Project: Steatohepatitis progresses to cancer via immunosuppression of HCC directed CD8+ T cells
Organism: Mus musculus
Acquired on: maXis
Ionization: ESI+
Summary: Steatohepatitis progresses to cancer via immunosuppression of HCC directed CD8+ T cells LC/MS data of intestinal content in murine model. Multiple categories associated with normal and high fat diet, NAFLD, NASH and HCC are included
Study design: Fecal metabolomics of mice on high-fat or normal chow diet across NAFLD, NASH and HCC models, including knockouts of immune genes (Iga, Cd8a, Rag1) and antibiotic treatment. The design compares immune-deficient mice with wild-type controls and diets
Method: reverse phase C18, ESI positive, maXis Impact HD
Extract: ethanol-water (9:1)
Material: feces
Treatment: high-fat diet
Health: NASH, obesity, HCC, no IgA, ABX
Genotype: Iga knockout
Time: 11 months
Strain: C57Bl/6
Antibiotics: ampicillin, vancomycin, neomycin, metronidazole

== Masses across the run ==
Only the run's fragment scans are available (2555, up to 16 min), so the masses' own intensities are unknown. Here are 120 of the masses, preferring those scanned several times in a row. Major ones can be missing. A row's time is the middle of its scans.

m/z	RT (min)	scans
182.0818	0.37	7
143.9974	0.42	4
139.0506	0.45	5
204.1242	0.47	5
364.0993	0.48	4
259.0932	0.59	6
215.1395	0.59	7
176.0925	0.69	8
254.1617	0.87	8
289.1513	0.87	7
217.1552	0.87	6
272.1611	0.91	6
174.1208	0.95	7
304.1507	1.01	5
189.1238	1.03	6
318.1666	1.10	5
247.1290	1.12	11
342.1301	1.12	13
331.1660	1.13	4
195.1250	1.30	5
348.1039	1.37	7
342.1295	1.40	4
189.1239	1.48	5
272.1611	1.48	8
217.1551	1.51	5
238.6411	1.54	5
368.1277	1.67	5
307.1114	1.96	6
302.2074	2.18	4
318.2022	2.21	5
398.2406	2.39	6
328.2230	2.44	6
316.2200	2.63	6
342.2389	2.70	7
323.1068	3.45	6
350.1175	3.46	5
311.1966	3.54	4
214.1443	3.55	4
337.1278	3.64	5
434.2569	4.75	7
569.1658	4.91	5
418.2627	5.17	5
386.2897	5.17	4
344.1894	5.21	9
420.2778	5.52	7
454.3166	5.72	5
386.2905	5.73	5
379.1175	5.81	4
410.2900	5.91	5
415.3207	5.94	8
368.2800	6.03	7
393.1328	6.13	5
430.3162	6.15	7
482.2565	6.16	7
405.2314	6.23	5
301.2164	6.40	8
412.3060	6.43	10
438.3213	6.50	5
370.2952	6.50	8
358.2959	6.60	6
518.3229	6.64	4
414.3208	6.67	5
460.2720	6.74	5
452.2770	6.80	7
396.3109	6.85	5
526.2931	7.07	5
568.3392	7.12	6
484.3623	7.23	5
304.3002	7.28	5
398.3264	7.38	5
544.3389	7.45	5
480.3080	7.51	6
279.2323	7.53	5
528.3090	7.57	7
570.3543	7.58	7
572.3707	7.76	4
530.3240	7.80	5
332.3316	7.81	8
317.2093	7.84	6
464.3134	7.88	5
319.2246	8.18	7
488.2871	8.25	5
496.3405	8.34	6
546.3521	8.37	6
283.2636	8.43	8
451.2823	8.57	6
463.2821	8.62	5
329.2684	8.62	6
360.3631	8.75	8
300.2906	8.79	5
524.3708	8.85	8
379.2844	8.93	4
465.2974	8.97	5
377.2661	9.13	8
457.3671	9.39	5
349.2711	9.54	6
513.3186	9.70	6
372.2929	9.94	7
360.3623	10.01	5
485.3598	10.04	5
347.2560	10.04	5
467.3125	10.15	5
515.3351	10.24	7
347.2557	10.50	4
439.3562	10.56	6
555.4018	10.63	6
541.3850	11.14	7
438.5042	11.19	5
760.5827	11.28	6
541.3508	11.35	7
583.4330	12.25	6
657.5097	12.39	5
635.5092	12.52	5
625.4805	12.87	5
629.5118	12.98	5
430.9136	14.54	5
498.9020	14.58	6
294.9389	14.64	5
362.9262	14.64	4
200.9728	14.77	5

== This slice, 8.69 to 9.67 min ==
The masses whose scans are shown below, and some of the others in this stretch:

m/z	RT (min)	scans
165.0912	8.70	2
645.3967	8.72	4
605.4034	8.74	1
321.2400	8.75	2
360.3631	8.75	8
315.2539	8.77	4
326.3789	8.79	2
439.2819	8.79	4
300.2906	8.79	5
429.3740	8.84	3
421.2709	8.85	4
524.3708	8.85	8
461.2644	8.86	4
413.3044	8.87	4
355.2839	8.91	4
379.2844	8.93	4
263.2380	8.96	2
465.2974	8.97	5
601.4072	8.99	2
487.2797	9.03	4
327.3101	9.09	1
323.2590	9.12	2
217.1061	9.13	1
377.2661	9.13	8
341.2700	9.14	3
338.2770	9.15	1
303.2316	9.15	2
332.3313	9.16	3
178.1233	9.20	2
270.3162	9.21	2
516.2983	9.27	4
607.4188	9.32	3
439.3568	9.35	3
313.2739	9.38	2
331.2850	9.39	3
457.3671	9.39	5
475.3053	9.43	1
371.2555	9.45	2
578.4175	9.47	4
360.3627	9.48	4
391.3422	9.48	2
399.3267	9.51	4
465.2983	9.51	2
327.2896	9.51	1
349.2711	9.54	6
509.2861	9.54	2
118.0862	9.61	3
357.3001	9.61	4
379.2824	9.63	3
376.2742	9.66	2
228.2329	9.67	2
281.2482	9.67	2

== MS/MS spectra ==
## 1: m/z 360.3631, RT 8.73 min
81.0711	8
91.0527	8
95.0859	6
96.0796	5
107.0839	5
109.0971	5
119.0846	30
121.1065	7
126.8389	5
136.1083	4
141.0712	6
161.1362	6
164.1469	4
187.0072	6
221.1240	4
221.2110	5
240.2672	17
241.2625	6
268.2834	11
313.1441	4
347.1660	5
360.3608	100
Ion formula C25H46N+; adduct and structure open. This scan alone may not settle the call.

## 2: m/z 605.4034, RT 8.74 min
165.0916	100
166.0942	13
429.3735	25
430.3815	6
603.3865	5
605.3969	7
Precursor loses C6H8O6 to 429.3735. Formula: undetermined. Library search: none.

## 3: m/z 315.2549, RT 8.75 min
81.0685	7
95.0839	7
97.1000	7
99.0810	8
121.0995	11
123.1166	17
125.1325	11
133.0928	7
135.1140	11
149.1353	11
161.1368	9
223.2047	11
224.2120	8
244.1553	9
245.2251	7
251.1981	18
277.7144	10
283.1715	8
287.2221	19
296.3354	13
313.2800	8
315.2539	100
Ion formula probably C18H35O4+. This scan alone may not settle the call.

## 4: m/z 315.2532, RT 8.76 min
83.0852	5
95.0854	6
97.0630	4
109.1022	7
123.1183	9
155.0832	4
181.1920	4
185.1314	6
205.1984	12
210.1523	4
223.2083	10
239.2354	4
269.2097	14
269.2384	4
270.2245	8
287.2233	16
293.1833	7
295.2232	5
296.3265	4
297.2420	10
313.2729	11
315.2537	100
Ion formula C18H35O4+; adduct and structure open.

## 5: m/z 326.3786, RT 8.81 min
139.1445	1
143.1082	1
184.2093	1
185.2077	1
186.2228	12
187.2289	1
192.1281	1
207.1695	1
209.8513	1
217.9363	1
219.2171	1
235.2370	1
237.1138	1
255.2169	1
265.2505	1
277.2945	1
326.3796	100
[M]+ of C22H48N: Didecyl-dimethylammonium, CCCCCCCCCC[N+](C)(C)CCCCCCCCCC, or an isomer much like it.
Candidates for C22H48N [M]+, with the chance of each:
Didecyl-dimethylammonium, CCCCCCCCCC[N+](C)(C)CCCCCCCCCC, p=0.43
not listed, p=0.57
Fragment ions:
186.2228 C12H28N+ (C10H20 lost)
326.3796 precursor

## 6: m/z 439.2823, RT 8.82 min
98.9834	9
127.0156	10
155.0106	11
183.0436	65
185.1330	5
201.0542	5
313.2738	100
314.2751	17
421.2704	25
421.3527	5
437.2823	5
Tentatively CCCCCCCCCCCCCCCC(=O)OCC(O)COP(=O)(O)OCC or a related isomer (C21H43O7P, [M+H]+).
Fragment ions:
98.9834 H4O4P+
127.0156 C2H8O4P+
155.0106 C3H8O5P+
185.1330 C14H17+
313.2738 C19H37O3+ (C2H7O4P lost)
421.2704 C21H42O6P+ (H2O lost)

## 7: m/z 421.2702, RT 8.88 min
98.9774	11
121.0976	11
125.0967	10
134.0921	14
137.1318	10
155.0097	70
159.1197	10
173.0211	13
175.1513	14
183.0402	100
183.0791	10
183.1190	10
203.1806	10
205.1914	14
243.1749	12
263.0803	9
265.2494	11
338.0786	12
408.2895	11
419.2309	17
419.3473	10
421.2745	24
Appears at about the same time as scan 6, and together they fit one molecule, C21H43O7P, as [M+H]+ there and [M+H-H2O]+ here. The ion is then C21H42O6P+.

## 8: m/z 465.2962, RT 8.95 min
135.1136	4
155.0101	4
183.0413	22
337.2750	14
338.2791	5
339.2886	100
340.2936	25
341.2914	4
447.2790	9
C23H46O7P+; most likely C23H45O7P as [M+H]+. No structure assigned.
Candidates for C23H45O7P [M+H]+, with the chance of each:
CCCCCCCCC=CCCCCCCCC(=O)OCC(O)COP(=O)(O)OCC, p=0.48
CCCCCCCCC=CCCCCCCCC(=O)OCC(O)COP(=O)(OC)OC, p=0.19
not listed, p=0.33
Fragment ions:
155.0101 C3H8O5P+
183.0413 C5H12O5P+
337.2750 C21H37O3+
339.2886 C21H39O3+ (C2H7O4P lost)

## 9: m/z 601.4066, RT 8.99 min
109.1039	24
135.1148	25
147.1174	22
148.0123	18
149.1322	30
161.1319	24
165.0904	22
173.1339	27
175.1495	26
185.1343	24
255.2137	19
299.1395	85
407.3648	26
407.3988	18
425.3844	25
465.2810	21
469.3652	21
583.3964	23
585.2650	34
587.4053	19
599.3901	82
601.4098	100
Precursor loses H2O to 583.3964, C5H8O4 to 469.3652. Low-mass fragments fit 147.1174 C11H15+. Formula: undetermined. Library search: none.

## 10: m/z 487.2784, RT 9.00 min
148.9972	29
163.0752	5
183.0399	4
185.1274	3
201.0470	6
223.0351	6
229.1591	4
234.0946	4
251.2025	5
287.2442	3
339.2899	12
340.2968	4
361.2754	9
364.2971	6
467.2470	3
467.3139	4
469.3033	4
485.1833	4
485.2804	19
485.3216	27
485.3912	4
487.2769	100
Elutes with scan 8, and the two masses fit one molecule, C23H45O7P, as [M+H]+ there and [M+Na]+ here. So this ion is probably C23H45NaO7P+.

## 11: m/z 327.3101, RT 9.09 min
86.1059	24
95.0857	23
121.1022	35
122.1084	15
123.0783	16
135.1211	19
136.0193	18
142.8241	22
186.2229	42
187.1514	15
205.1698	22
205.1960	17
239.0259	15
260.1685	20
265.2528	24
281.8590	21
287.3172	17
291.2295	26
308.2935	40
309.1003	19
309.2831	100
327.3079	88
Low-mass fragments fit 121.1022 C9H13+, 95.0857 C7H11+. Formula: undetermined. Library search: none.

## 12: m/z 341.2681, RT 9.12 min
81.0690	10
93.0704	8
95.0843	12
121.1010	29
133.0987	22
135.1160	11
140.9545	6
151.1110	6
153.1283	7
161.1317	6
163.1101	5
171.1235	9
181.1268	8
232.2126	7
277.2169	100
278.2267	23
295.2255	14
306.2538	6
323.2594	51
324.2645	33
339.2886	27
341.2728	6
C20H37O4+; most likely C20H36O4 as [M+H]+. No structure assigned.
Fragment ions:
81.0690 C6H9+
93.0704 C7H9+
95.0843 C7H11+
121.1010 C9H13+
135.1160 C10H15+
151.1110 C10H15O+ (C10H22O3 lost)
153.1283 C10H17O+ (C10H20O3 lost)
161.1317 C12H17+
277.2169 C18H29O2+
295.2255 C18H31O3+ (C2H6O lost)
323.2594 C20H35O3+ (H2O lost)
341.2728 precursor

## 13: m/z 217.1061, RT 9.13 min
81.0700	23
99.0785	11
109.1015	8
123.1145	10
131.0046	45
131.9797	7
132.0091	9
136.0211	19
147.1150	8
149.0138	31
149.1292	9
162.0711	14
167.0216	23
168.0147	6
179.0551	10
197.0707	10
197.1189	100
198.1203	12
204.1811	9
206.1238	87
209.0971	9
Low-mass fragments fit 109.1015 C8H13+, 81.0700 C6H9+. Formula: undetermined. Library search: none.

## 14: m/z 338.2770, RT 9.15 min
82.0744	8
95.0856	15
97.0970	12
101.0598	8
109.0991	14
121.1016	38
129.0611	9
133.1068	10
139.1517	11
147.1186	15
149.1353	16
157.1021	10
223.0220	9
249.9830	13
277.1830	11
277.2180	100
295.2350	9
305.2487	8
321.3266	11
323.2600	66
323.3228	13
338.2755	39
Low-mass fragments fit 121.1016 C9H13+, 95.0856 C7H11+. Formula: undetermined. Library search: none.

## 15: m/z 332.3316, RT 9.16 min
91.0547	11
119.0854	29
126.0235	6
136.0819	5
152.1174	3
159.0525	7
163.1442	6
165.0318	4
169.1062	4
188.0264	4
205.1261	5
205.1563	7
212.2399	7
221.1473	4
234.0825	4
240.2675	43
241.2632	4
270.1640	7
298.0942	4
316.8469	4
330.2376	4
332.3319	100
Tentatively Benzyl-dimethyl-tetradecylammonium, CCCCCCCCCCCCCC[N+](C)(C)Cc1ccccc1 or a related isomer (C23H42N, [M]+). Class: Benzene and substituted derivatives.
Fragment ions:
91.0547 C7H7+
119.0854 C9H11+
240.2675 C16H34N+ (C7H8 lost)
332.3319 precursor

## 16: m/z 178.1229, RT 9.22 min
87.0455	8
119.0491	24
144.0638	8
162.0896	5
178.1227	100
Ion formula C11H16NO+; adduct and structure open.
Fragment ions:
119.0491 C8H7O+ (C3H9N lost)
178.1227 precursor

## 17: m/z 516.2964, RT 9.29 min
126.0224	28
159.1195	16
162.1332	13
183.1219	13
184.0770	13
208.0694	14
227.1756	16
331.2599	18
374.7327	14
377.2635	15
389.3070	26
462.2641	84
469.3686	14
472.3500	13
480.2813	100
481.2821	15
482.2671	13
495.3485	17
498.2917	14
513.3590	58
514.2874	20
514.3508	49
Ion formula probably C26H46NO7S+. This scan alone may not settle the call.
Fragment ions:
126.0224 C2H8NO3S+
159.1195 C9H19S+
183.1219 C11H19S+
184.0770 C12H10NO+
480.2813 C26H42NO5S+ (2 H2O lost)
498.2917 C26H44NO6S+ (H2O lost)

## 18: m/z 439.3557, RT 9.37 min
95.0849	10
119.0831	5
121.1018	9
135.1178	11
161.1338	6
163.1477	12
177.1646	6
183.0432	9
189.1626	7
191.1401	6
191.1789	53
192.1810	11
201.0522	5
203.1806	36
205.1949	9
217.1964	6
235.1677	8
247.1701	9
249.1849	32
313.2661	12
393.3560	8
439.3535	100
Ion formula C30H47O2+; adduct and structure open.
Fragment ions:
95.0849 C7H11+
121.1018 C9H13+
135.1178 C10H15+
161.1338 C12H17+
163.1477 C12H19+
177.1646 C13H21+
189.1626 C14H21+
191.1789 C14H23+
203.1806 C15H23+
205.1949 C15H25+
217.1964 C16H25+
235.1677 C15H23O2+
247.1701 C16H23O2+ (C14H24 lost)
249.1849 C16H25O2+ (C14H22 lost)
439.3535 precursor

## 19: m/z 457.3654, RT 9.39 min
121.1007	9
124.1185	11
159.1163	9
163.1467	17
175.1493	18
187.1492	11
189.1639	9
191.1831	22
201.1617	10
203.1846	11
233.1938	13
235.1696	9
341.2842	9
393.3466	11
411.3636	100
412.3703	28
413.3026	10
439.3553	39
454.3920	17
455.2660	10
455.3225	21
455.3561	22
Ion formula C30H49O3+; adduct and structure open.
Fragment ions:
121.1007 C9H13+
159.1163 C12H15+
175.1493 C13H19+
187.1492 C14H19+
189.1639 C14H21+
235.1696 C15H23O2+
341.2842 C24H37O+ (C6H12O2 lost)
411.3636 C29H47O+ (CH2O2 lost)
413.3026 C27H41O3+ (C3H8 lost)
439.3553 C30H47O2+ (H2O lost)

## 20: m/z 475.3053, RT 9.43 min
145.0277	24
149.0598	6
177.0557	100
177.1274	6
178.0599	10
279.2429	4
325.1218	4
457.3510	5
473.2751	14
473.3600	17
C28H43O6+; most likely C28H42O6 as [M+H]+. No structure assigned.
Fragment ions:
145.0277 C9H5O2+
149.0598 C9H9O2+
177.0557 C10H9O3+
177.1274 C12H17O+

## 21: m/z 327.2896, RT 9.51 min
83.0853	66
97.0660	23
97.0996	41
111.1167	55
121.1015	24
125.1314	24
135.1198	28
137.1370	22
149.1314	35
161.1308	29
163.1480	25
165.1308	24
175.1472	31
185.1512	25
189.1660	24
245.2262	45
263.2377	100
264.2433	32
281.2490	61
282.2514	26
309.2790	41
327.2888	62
Ion formula C20H39O3+; adduct and structure open. Class: Fatty Acyls.
Fragment ions:
83.0853 C6H11+
97.0660 C6H9O+
111.1167 C8H15+
121.1015 C9H13+
125.1314 C9H17+
149.1314 C11H17+
163.1480 C12H19+
175.1472 C13H19+
245.2262 C18H29+
263.2377 C18H31O+
281.2490 C18H33O2+ (C2H6O lost)
309.2790 C20H37O2+ (H2O lost)
327.2888 precursor

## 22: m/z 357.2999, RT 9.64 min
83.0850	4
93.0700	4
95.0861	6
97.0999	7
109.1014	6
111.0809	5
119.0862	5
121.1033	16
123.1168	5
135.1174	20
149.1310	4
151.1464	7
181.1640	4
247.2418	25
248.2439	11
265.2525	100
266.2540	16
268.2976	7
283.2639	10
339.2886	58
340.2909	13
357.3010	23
Level 3: C21H40O4 | [M+H]+ | MG 18:1 or isomer. Double-bond position and branching are not determined.
Fragment ions:
83.0850 C6H11+
93.0700 C7H9+
95.0861 C7H11+
97.0999 C7H13+
109.1014 C8H13+
111.0809 C7H11O+
123.1168 C9H15+
135.1174 C10H15+
247.2418 C18H31+
265.2525 C18H33O+ (C3H8O3 lost)
283.2639 C18H35O2+ (C3H6O2 lost)
339.2886 C21H39O3+ (H2O lost)
357.3010 precursor

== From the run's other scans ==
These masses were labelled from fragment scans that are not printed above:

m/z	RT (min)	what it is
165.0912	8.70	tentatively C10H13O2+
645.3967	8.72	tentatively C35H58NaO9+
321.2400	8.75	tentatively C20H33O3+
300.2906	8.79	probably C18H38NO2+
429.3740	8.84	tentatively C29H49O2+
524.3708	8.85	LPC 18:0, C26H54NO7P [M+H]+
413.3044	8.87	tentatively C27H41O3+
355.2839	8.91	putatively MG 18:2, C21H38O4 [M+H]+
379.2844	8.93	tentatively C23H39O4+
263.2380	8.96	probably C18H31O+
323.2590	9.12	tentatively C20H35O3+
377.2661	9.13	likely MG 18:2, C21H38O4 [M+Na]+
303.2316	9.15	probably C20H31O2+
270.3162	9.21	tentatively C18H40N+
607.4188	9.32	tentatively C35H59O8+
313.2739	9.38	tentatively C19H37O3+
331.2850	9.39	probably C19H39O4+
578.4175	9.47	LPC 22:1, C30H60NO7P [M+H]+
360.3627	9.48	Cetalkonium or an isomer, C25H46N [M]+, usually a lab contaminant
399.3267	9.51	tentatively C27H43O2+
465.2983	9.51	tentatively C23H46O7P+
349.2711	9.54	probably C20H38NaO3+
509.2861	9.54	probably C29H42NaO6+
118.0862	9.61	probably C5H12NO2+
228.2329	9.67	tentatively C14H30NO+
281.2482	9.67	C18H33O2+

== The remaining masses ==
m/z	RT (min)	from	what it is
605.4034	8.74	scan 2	unassigned
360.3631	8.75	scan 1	probably C25H46N+
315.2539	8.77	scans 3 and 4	tentatively C18H35O4+
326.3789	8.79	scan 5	Didecyl-dimethylammonium or an isomer, C22H48N [M]+, usually a lab contaminant
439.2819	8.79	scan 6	tentatively CCCCCCCCCCCCCCCC(=O)OCC(O)COP(=O)(O)OCC or an isomer, C21H43O7P [M+H]+
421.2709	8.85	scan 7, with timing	probably [M+H-H2O]+ of the molecule that gives 439.2819 (tentatively CCCCCCCCCCCCCCCC(=O)OCC(O)COP(=O)(O)OCC or an isomer)
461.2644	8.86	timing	probably [M+Na]+ of the molecule that gives 439.2819 (tentatively CCCCCCCCCCCCCCCC(=O)OCC(O)COP(=O)(O)OCC or an isomer)
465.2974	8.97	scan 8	probably C23H45O7P [M+H]+
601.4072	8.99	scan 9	unassigned
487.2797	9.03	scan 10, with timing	probably [M+Na]+ of the molecule that gives 465.2974 (C23H45O7P)
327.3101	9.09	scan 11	unassigned
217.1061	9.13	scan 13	unassigned
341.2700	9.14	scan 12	probably C20H36O4 [M+H]+
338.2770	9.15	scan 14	unassigned
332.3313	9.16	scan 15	tentatively Benzyl-dimethyl-tetradecylammonium or an isomer, C23H42N [M]+, usually a lab contaminant
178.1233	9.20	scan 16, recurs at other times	C11H16NO+ (perhaps background, or a peak's tail)
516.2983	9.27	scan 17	tentatively C26H46NO7S+
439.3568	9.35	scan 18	C30H47O2+
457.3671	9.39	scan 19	C30H49O3+
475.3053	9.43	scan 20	probably C28H42O6 [M+H]+
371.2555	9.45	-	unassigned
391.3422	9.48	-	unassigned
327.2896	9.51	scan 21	C20H39O3+
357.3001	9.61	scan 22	tentatively MG 18:1 or an isomer, C21H40O4 [M+H]+
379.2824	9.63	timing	probably [M+Na]+ of the molecule that gives 357.3001 (tentatively MG 18:1 or an isomer)
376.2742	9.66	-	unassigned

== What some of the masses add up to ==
- At 8.79 min, 3 masses probably come from one molecule, tentatively CCCCCCCCCCCCCCCC(=O)OCC(O)COP(=O)(O)OCC or an isomer (C21H43O7P): 439.2819 [M+H]+, 461.2644 [M+Na]+ and 421.2709 [M+H-H2O]+.
- At 8.97 min, 2 masses probably come from one molecule, C23H45O7P: 465.2974 [M+H]+ and 487.2797 [M+Na]+.
- At 9.61 min, 2 masses probably come from one molecule, tentatively MG 18:1 or an isomer (C21H40O4): 357.3001 [M+H]+ and 379.2824 [M+Na]+.